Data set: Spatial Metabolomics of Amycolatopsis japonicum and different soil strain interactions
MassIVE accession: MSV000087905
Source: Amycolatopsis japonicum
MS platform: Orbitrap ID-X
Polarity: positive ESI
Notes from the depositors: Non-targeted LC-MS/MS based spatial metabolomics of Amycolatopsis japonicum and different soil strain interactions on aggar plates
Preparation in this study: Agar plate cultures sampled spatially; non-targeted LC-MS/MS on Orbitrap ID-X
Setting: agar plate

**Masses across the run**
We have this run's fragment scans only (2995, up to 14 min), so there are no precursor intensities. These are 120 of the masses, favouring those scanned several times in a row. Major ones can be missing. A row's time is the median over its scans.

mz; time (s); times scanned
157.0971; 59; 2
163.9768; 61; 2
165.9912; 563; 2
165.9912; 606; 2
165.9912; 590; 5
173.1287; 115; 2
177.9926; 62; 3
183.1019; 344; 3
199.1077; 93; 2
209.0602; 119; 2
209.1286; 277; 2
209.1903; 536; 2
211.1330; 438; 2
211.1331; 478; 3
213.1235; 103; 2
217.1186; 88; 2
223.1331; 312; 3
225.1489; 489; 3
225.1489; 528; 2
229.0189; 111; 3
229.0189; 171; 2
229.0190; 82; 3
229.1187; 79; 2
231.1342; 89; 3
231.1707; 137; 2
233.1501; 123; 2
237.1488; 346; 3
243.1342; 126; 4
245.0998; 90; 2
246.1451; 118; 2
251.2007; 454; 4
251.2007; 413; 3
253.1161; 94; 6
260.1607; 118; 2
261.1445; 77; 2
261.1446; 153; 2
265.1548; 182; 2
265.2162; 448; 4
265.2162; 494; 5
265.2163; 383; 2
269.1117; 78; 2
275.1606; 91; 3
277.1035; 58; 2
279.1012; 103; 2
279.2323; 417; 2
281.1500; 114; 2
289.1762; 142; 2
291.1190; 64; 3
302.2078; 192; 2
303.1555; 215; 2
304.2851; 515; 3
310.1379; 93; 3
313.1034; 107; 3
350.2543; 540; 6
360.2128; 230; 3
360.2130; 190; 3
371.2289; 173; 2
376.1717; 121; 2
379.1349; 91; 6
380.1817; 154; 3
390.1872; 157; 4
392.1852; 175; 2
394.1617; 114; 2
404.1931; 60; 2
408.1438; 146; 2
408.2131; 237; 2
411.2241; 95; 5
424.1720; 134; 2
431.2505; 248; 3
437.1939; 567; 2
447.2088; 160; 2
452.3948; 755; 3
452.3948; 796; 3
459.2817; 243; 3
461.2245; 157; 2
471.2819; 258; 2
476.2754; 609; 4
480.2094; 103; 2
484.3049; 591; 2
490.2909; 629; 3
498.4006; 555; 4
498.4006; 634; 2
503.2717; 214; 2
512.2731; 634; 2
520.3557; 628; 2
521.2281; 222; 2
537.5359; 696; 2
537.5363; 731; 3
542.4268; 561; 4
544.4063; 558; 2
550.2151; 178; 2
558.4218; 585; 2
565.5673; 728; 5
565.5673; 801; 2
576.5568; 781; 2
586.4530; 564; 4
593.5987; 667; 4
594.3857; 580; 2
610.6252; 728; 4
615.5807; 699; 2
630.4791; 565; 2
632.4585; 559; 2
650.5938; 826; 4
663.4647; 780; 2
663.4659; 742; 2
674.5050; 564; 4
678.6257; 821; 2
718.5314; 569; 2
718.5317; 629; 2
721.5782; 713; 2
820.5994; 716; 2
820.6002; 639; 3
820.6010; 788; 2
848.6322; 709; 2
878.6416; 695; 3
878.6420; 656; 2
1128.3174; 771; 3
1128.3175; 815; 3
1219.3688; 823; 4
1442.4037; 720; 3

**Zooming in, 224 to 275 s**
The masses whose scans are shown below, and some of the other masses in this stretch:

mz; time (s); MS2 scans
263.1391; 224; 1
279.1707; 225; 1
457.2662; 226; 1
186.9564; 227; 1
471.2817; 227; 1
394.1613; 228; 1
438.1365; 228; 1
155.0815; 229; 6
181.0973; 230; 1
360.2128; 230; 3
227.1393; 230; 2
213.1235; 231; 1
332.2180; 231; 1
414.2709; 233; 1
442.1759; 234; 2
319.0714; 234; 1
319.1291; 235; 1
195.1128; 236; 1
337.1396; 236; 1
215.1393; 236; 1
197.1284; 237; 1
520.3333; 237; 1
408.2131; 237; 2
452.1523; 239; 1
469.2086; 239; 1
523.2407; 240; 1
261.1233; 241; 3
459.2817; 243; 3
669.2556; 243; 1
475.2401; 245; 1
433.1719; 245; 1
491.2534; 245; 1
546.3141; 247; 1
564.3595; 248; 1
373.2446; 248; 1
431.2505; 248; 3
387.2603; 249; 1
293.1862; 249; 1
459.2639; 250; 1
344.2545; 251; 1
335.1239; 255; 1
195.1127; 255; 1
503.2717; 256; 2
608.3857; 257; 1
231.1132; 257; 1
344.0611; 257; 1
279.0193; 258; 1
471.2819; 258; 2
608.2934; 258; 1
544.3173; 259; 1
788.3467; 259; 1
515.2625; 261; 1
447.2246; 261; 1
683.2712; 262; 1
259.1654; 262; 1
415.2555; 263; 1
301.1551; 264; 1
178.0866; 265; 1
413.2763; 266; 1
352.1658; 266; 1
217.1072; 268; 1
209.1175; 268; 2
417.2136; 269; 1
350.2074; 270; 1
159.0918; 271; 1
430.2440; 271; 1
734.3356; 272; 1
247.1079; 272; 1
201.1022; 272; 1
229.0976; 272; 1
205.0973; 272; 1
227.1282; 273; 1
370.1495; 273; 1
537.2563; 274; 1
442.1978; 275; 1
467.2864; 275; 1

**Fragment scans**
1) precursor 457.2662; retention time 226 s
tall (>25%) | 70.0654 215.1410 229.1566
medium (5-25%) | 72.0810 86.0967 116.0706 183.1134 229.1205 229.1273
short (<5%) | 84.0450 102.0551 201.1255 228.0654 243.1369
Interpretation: Assigned ions: 86.0967 C5H12N+, 70.0654 C4H8N+. The ion is C21H37N4O7+. Likely class: Polypeptides.

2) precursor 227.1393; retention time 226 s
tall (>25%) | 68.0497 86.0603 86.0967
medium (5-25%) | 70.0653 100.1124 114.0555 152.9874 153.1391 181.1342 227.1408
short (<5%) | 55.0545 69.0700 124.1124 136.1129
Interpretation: Marker ions: 86.0967 leucine/isoleucine immonium. Tentative: cyclo(L-Leu-L-4-Hyp) (C11H18N2O3, [M+H]+), CC(C)CC1NC(=O)C2CC(O)CN2C1=O, or a close isomer.

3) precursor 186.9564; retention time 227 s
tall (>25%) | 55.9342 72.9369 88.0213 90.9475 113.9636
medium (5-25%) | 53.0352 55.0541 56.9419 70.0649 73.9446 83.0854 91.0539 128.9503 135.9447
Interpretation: Likely inorganic or metal-containing ion.

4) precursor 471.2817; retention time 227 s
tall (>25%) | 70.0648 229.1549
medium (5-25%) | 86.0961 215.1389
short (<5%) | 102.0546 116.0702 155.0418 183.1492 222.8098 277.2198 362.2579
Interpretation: Peaks explained: 229.1549 C11H21N2O3+, 86.0961 C5H12N+, 70.0648 C4H8N+. The ion is C22H39N4O7+.

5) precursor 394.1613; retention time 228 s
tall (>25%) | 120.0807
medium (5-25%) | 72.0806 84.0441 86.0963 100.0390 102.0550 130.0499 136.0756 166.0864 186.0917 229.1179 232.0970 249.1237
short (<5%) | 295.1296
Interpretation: Assigned ions: 249.1237 C13H17N2O3+, 186.0917 C12H12NO+, 166.0864 C9H12NO2+, 120.0807 C8H10N+. Likely formula C18H23N3O7 ([M+H]+, ion C18H24N3O7+).

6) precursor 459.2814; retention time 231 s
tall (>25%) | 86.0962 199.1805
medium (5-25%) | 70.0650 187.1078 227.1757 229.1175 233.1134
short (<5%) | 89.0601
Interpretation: Peaks explained: 233.1134 C9H17N2O5+, 199.1805 C11H23N2O+, 86.0962 C5H12N+. The ion is C21H39N4O7+.

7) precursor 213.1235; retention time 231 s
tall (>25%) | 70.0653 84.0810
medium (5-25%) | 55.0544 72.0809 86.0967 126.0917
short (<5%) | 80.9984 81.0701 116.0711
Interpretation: Peaks explained: 126.0917 C7H12NO+, 86.0967 C5H12N+, 84.0810 C5H10N+, 72.0809 C4H10N+, 70.0653 C4H8N+, 55.0544 C4H7+. Likely formula C10H16N2O3 ([M+H]+, ion C10H17N2O3+).

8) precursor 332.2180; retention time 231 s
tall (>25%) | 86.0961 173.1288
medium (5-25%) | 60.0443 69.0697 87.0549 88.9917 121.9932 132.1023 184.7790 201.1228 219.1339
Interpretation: Likely formula C15H29N3O5 ([M+H]+, ion C15H30N3O5+).
Possible structures for C15H29N3O5 [M+H]+ (probability): Ile-Ser-Ile, CCC(C)C(N)C(=O)NC(CO)C(=O)NC(C(=O)O)C(C)CC: 0.11; Leu-Ser-Leu, CC(C)CC(N)C(=O)NC(CO)C(=O)NC(CC(C)C)C(=O)O: 0.06; Ile-Ser-Leu, CCC(C)C(N)C(=O)NC(CO)C(=O)NC(CC(C)C)C(=O)O: 0.04; Leu-Ser-Ile, CCC(C)C(NC(=O)C(CO)NC(=O)C(N)CC(C)C)C(=O)O: 0.04; other: 0.75

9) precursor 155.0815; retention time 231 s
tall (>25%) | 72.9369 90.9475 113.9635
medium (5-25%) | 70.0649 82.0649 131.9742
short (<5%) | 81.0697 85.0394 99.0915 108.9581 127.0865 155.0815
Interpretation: Fragments: 82.0649 C5H8N+, 70.0649 C4H8N+. Best ion formula, uncertain: C7H11N2O2+. Much of the strong signal is not assigned to this ion.

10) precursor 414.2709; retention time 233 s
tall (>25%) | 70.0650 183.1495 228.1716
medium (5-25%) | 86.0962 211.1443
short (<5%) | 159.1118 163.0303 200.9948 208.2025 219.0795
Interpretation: Peaks explained: 183.1495 C10H19N2O+, 70.0650 C4H8N+. Likely formula C19H35N5O5 ([M+H]+, ion C19H36N5O5+).

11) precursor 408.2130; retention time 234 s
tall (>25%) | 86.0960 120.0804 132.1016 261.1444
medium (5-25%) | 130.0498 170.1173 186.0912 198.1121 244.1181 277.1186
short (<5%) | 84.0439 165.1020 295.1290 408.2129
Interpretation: Fragments: 120.0804 C8H10N+, 86.0960 C5H12N+. Likely formula C20H29N3O6 ([M+H]+, ion C20H30N3O6+).
Possible structures for C20H29N3O6 [M+H]+ (probability): CC(C)CC(NC(=O)CCC(NC(=O)C(N)Cc1ccccc1)C(=O)O)C(=O)O (in silico): 0.16; other: 0.84

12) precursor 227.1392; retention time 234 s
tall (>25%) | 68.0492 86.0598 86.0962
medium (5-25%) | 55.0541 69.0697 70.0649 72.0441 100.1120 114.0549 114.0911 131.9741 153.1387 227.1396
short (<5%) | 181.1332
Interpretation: Characteristic ions: 86.0962 leucine/isoleucine immonium. Level 3: C11H18N2O3 | [M+H]+ | cyclo(L-Leu-L-4-Hyp) or isomer | C1(O)CC2C(=O)NC(CC(C)C)C(=O)N2C1

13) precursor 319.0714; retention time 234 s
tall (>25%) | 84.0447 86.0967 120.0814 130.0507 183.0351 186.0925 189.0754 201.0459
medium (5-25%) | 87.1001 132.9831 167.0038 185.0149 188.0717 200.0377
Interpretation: Low-mass fragments fit 86.0967 C5H12N+, 84.0447 C4H6NO+. Often a marker: 86.0967 (leucine or isoleucine immonium), 84.0447 (glutamate or glutamine fragment); isomers are possible. No formula scored well. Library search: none.

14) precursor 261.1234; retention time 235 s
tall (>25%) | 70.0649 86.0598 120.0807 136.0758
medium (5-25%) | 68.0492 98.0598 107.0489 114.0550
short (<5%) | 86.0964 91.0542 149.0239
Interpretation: Fragments: 120.0807 C8H10N+, 86.0598 C4H8NO+. Likely formula C14H16N2O3 ([M+H]+, ion C14H17N2O3+).

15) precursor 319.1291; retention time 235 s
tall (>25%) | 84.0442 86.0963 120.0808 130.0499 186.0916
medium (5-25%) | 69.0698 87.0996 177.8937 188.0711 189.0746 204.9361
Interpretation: Peaks explained: 186.0916 C12H12NO+, 130.0499 C5H8NO3+, 120.0808 C8H10N+, 86.0963 C5H12N+. The ion is C16H19N2O5+.
Possible structures (probability): CC(=O)NC(CCC(=O)NC(Cc1ccccc1)C(=O)O)C(=O)O as [M+H-H2O]+ (in silico): 0.13; CC(=O)NC(Cc1ccccc1)C(=O)NC(CCC(=O)O)C(=O)O as [M+H-H2O]+: 0.07; CC(=O)NC(Cc1ccccc1)C(=O)N1C(=O)CCC1C(=O)O as [M+H]+ (in silico): 0.04; other: 0.76

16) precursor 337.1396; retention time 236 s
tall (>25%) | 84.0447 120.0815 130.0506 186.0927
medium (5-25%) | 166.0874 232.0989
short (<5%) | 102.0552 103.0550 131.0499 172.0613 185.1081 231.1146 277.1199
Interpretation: Best ion formula, uncertain: C16H21N2O6+. This ion alone may not settle the call.

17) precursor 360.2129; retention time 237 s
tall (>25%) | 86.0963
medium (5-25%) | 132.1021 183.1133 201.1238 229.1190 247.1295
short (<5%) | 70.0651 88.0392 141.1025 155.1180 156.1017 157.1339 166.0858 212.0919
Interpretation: Assigned ions: 229.1190 C10H17N2O4+, 201.1238 C9H17N2O3+, 183.1133 C9H15N2O2+, 86.0963 C5H12N+. Likely formula C16H29N3O6 ([M+H]+, ion C16H30N3O6+).
Possible structures for C16H29N3O6 [M+H]+ (probability): Ile-Asp-Ile, CCC(C)C(N)C(=O)NC(CC(=O)O)C(=O)NC(C(=O)O)C(C)CC: 0.13; Leu-Asp-Ile, CCC(C)C(NC(=O)C(CC(=O)O)NC(=O)C(N)CC(C)C)C(=O)O: 0.08; Ile-Asp-Leu, CCC(C)C(N)C(=O)NC(CC(=O)O)C(=O)NC(CC(C)C)C(=O)O: 0.06; Leu-Asp-Leu, CC(C)CC(N)C(=O)NC(CC(=O)O)C(=O)NC(CC(C)C)C(=O)O: 0.06; other: 0.67

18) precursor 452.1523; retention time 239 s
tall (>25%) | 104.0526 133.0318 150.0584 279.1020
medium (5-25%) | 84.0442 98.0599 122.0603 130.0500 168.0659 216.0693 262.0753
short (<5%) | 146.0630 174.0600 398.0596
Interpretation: Assigned product ions: 150.0584 C5H12NO2S+, 133.0318 C5H9O2S+, 104.0526 C4H10NS+. Likely formula C17H29N3O7S2 ([M+H]+, ion C17H30N3O7S2+).
Possible structures for C17H29N3O7S2 [M+H]+ (probability): CSCCC(NC(=O)CCC(NC(=O)C(CCSC)NC(C)=O)C(=O)O)C(=O)O (in silico): 0.22; other: 0.78

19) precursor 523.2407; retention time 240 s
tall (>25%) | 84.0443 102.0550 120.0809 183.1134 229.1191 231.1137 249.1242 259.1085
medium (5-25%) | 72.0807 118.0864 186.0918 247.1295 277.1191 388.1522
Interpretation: Fragment formulas: 183.1134 C9H15N2O2+, 120.0809 C8H10N+, 102.0550 C4H8NO2+, 84.0443 C4H6NO+. Likely formula C24H34N4O9 ([M+H]+, ion C24H35N4O9+).

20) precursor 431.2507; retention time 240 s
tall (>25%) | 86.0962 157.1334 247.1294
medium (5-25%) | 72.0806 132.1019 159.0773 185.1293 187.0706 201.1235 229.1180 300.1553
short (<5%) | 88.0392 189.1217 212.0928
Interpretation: Peaks explained: 247.1294 C10H19N2O5+, 201.1235 C9H17N2O3+, 157.1334 C8H17N2O+, 86.0962 C5H12N+. Likely formula C19H34N4O7 ([M+H]+, ion C19H35N4O7+).

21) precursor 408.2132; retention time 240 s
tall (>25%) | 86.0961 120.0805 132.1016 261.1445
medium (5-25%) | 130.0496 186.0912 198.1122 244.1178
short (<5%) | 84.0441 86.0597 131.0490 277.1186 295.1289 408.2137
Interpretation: Fragment formulas: 261.1445 C11H21N2O5+, 132.1016 C6H14NO2+, 120.0805 C8H10N+, 86.0961 C5H12N+. Likely formula C20H29N3O6 ([M+H]+, ion C20H30N3O6+).
Possible structures for C20H29N3O6 [M+H]+ (probability): CC(C)CC(NC(=O)CCC(NC(=O)C(N)Cc1ccccc1)C(=O)O)C(=O)O (in silico): 0.16; other: 0.84

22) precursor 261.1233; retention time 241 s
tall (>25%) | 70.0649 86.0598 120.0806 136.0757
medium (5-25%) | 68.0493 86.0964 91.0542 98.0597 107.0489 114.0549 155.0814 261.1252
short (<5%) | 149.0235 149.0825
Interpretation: Assigned ions: 136.0757 C8H10NO+, 120.0806 C8H10N+, 70.0649 C4H8N+. The ion is C14H17N2O3+. Likely class: Carboxylic acids and derivatives.

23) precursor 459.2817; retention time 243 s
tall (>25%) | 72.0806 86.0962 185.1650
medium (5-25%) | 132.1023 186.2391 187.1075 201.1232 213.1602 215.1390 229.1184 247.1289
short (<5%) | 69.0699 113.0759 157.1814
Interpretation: Fragment formulas: 247.1289 C10H19N2O5+, 185.1650 C10H21N2O+, 86.0962 C5H12N+, 72.0806 C4H10N+. The ion is C21H39N4O7+.

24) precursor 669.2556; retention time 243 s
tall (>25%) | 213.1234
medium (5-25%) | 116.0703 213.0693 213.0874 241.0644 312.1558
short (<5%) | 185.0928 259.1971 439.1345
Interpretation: Assigned ions: 213.1234 C10H17N2O3+, 116.0703 C5H10NO2+. Likely formula C28H40N6O11S ([M+H]+, ion C28H41N6O11S+).

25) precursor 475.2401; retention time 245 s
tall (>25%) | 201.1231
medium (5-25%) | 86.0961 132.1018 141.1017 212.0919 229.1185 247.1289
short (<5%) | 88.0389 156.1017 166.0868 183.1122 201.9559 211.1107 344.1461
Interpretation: Peaks explained: 247.1289 C10H19N2O5+, 229.1185 C10H17N2O4+, 201.1231 C9H17N2O3+, 141.1017 C7H13N2O+, 132.1018 C6H14NO2+, 86.0961 C5H12N+. Likely formula C20H34N4O9 ([M+H]+, ion C20H35N4O9+). Likely class: Polypeptides.

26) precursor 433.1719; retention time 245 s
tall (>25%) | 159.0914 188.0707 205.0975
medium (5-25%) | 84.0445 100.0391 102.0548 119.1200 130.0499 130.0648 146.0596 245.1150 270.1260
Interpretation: Assigned ions: 205.0975 C11H13N2O2+, 188.0707 C11H10NO2+, 159.0914 C10H11N2+. Likely formula C20H24N4O7 ([M+H]+, ion C20H25N4O7+).
Possible structures for C20H24N4O7 [M+H]+ (probability): CC(=O)NCC(=O)NC(CCC(=O)O)C(=O)NC(Cc1c[nH]c2ccccc12)C(=O)O (in silico): 0.16; other: 0.84

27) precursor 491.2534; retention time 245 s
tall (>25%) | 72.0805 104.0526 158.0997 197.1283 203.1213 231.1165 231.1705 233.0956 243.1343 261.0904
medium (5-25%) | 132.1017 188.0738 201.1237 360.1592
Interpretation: Fragments: 243.1343 C11H19N2O4+, 203.1213 C9H19N2OS+. Likely formula C21H38N4O7S ([M+H]+, ion C21H39N4O7S+).

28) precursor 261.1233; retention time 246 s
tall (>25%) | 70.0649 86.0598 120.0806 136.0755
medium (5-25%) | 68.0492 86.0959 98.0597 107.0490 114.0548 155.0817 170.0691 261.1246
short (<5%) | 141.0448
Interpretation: Assigned ions: 136.0755 C8H10NO+, 120.0806 C8H10N+, 86.0598 C4H8NO+, 70.0649 C4H8N+. The ion is C14H17N2O3+. Likely class: Carboxylic acids and derivatives.

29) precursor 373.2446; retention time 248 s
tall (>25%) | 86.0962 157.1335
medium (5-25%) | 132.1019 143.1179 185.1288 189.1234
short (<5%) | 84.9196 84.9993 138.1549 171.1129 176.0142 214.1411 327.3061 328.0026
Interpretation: Assigned ions: 189.1234 C8H17N2O3+, 157.1335 C8H17N2O+, 143.1179 C7H15N2O+, 86.0962 C5H12N+. Likely formula C17H32N4O5 ([M+H]+, ion C17H33N4O5+).

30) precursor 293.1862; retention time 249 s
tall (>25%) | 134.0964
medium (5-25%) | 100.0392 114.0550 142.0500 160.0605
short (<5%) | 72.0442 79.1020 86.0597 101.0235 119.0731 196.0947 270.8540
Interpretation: Assigned ions: 142.0500 C6H8NO3+, 134.0964 C9H12N+, 114.0550 C5H8NO2+, 100.0392 C4H6NO2+. Best ion formula, uncertain: C16H25N2O3+.

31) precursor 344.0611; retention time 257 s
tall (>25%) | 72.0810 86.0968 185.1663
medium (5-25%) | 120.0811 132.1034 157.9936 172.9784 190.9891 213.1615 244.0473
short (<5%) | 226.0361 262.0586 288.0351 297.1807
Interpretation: Low-mass fragments fit 120.0811 C8H10N+, 86.0968 C5H12N+, 72.0810 C4H10N+. Often a marker: 86.0968 (leucine or isoleucine immonium); isomers are possible. No formula scored well. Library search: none.

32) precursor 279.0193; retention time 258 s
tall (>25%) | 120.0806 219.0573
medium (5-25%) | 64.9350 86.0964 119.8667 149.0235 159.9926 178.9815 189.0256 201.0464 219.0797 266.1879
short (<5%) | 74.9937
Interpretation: No formula scored well. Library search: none.

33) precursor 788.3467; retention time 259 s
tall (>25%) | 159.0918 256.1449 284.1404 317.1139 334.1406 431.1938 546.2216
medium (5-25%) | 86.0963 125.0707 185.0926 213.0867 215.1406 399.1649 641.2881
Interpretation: Low-mass fragments fit 159.0918 C10H11N2+, 125.0707 C6H9N2O+, 86.0963 C5H12N+. Often a marker: 159.0918 (tryptophan immonium), 86.0963 (leucine or isoleucine immonium); isomers are possible. No formula scored well. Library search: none.

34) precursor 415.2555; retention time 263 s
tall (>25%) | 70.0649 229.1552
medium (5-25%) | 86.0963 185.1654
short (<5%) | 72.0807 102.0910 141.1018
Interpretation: Peaks explained: 229.1552 C11H21N2O3+, 185.1654 C10H21N2O+, 86.0963 C5H12N+, 70.0649 C4H8N+. [M+H]+ of C19H34N4O6; a weak lead is CCC(C)C(NC(=O)C1CCCN1C(=O)C(NC(=O)C(N)CO)C(C)C)C(=O)O or something close to it.
Possible structures for C19H34N4O6 [M+H]+ (probability): CCC(C)C(NC(=O)C1CCCN1C(=O)C(NC(=O)C(N)CO)C(C)C)C(=O)O: 0.18; CCC(C)C(NC(=O)C1CCCN1C(=O)C(CO)NC(=O)C(N)C(C)C)C(=O)O (in silico): 0.04; other: 0.78

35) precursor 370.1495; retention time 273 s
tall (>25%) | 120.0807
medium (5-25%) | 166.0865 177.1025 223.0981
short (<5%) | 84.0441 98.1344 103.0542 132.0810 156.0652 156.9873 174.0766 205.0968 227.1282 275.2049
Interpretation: Likely formula C17H23NO8 ([M+H]+, ion C17H24NO8+). This scan alone may not settle the call.

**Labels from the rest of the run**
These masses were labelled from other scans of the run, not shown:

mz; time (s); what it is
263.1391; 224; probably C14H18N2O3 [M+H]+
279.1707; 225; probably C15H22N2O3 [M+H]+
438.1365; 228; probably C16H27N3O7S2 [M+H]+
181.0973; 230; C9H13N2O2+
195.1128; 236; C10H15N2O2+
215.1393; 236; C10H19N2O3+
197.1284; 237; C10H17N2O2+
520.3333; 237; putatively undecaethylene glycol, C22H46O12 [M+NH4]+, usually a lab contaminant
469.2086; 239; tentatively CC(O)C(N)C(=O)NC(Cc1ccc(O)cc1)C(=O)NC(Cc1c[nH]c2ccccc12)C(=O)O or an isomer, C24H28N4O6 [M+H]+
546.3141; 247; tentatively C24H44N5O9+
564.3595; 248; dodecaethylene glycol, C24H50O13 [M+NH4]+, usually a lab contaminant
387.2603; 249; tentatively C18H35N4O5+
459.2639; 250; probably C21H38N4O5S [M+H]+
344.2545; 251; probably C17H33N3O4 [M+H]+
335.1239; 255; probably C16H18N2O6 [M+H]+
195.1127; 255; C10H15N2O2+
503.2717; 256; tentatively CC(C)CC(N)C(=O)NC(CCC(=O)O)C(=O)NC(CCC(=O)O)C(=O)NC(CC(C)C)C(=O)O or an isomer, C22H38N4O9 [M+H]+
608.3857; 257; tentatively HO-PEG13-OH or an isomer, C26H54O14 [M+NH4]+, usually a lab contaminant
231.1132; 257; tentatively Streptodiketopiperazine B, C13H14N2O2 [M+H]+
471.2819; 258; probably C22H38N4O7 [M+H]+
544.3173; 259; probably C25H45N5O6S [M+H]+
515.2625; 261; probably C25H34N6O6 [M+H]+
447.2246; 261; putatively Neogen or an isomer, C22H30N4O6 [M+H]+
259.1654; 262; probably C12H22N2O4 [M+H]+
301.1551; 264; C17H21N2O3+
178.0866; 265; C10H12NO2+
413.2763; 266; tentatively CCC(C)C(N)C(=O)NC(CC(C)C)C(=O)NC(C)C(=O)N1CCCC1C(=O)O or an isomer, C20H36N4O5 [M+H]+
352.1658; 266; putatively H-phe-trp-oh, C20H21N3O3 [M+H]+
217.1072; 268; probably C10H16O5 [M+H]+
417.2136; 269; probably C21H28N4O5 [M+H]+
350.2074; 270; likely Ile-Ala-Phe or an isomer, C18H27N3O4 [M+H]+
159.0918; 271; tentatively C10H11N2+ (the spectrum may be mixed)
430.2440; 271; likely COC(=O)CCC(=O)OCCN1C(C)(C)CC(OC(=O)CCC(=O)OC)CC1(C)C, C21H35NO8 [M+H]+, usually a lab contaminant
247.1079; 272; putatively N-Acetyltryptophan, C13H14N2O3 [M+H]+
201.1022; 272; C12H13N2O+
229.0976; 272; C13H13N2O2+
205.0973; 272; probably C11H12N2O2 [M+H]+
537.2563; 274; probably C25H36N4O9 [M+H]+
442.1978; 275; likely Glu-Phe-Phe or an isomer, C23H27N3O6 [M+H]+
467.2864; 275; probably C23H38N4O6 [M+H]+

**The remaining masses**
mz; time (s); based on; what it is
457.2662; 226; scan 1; C21H37N4O7+
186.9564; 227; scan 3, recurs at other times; probably an inorganic or metal-containing ion (perhaps background, or a peak's tail)
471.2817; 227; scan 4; C22H39N4O7+
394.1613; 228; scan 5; probably C18H23N3O7 [M+H]+
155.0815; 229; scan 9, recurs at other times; tentatively C7H11N2O2+ (the spectrum may be mixed) (perhaps background, or a peak's tail)
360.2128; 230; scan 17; probably C16H29N3O6 [M+H]+
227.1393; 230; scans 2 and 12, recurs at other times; tentatively cyclo(L-Leu-L-4-Hyp) or an isomer, C11H18N2O3 [M+H]+ (perhaps background, or a peak's tail)
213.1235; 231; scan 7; probably C10H16N2O3 [M+H]+
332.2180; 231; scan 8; probably C15H29N3O5 [M+H]+
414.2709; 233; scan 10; probably C19H35N5O5 [M+H]+
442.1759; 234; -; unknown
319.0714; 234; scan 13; unknown
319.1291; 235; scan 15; C16H19N2O5+
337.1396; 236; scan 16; tentatively C16H21N2O6+
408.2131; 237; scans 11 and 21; probably C20H29N3O6 [M+H]+
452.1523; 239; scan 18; probably C17H29N3O7S2 [M+H]+
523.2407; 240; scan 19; probably C24H34N4O9 [M+H]+
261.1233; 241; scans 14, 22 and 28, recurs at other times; probably C14H16N2O3 [M+H]+ (perhaps background, or a peak's tail)
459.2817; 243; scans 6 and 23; C21H39N4O7+
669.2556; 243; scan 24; probably C28H40N6O11S [M+H]+
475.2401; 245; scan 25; probably C20H34N4O9 [M+H]+
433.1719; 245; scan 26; probably C20H24N4O7 [M+H]+
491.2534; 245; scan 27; probably C21H38N4O7S [M+H]+
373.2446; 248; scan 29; probably C17H32N4O5 [M+H]+
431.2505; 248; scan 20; probably C19H34N4O7 [M+H]+
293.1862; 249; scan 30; tentatively C16H25N2O3+
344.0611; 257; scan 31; unknown
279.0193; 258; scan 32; unknown
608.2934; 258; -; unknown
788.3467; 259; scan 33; unknown
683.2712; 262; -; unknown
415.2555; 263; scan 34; tentatively CCC(C)C(NC(=O)C1CCCN1C(=O)C(NC(=O)C(N)CO)C(C)C)C(=O)O or an isomer, C19H34N4O6 [M+H]+
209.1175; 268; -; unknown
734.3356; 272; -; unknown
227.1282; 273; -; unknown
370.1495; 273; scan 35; probably C17H23NO8 [M+H]+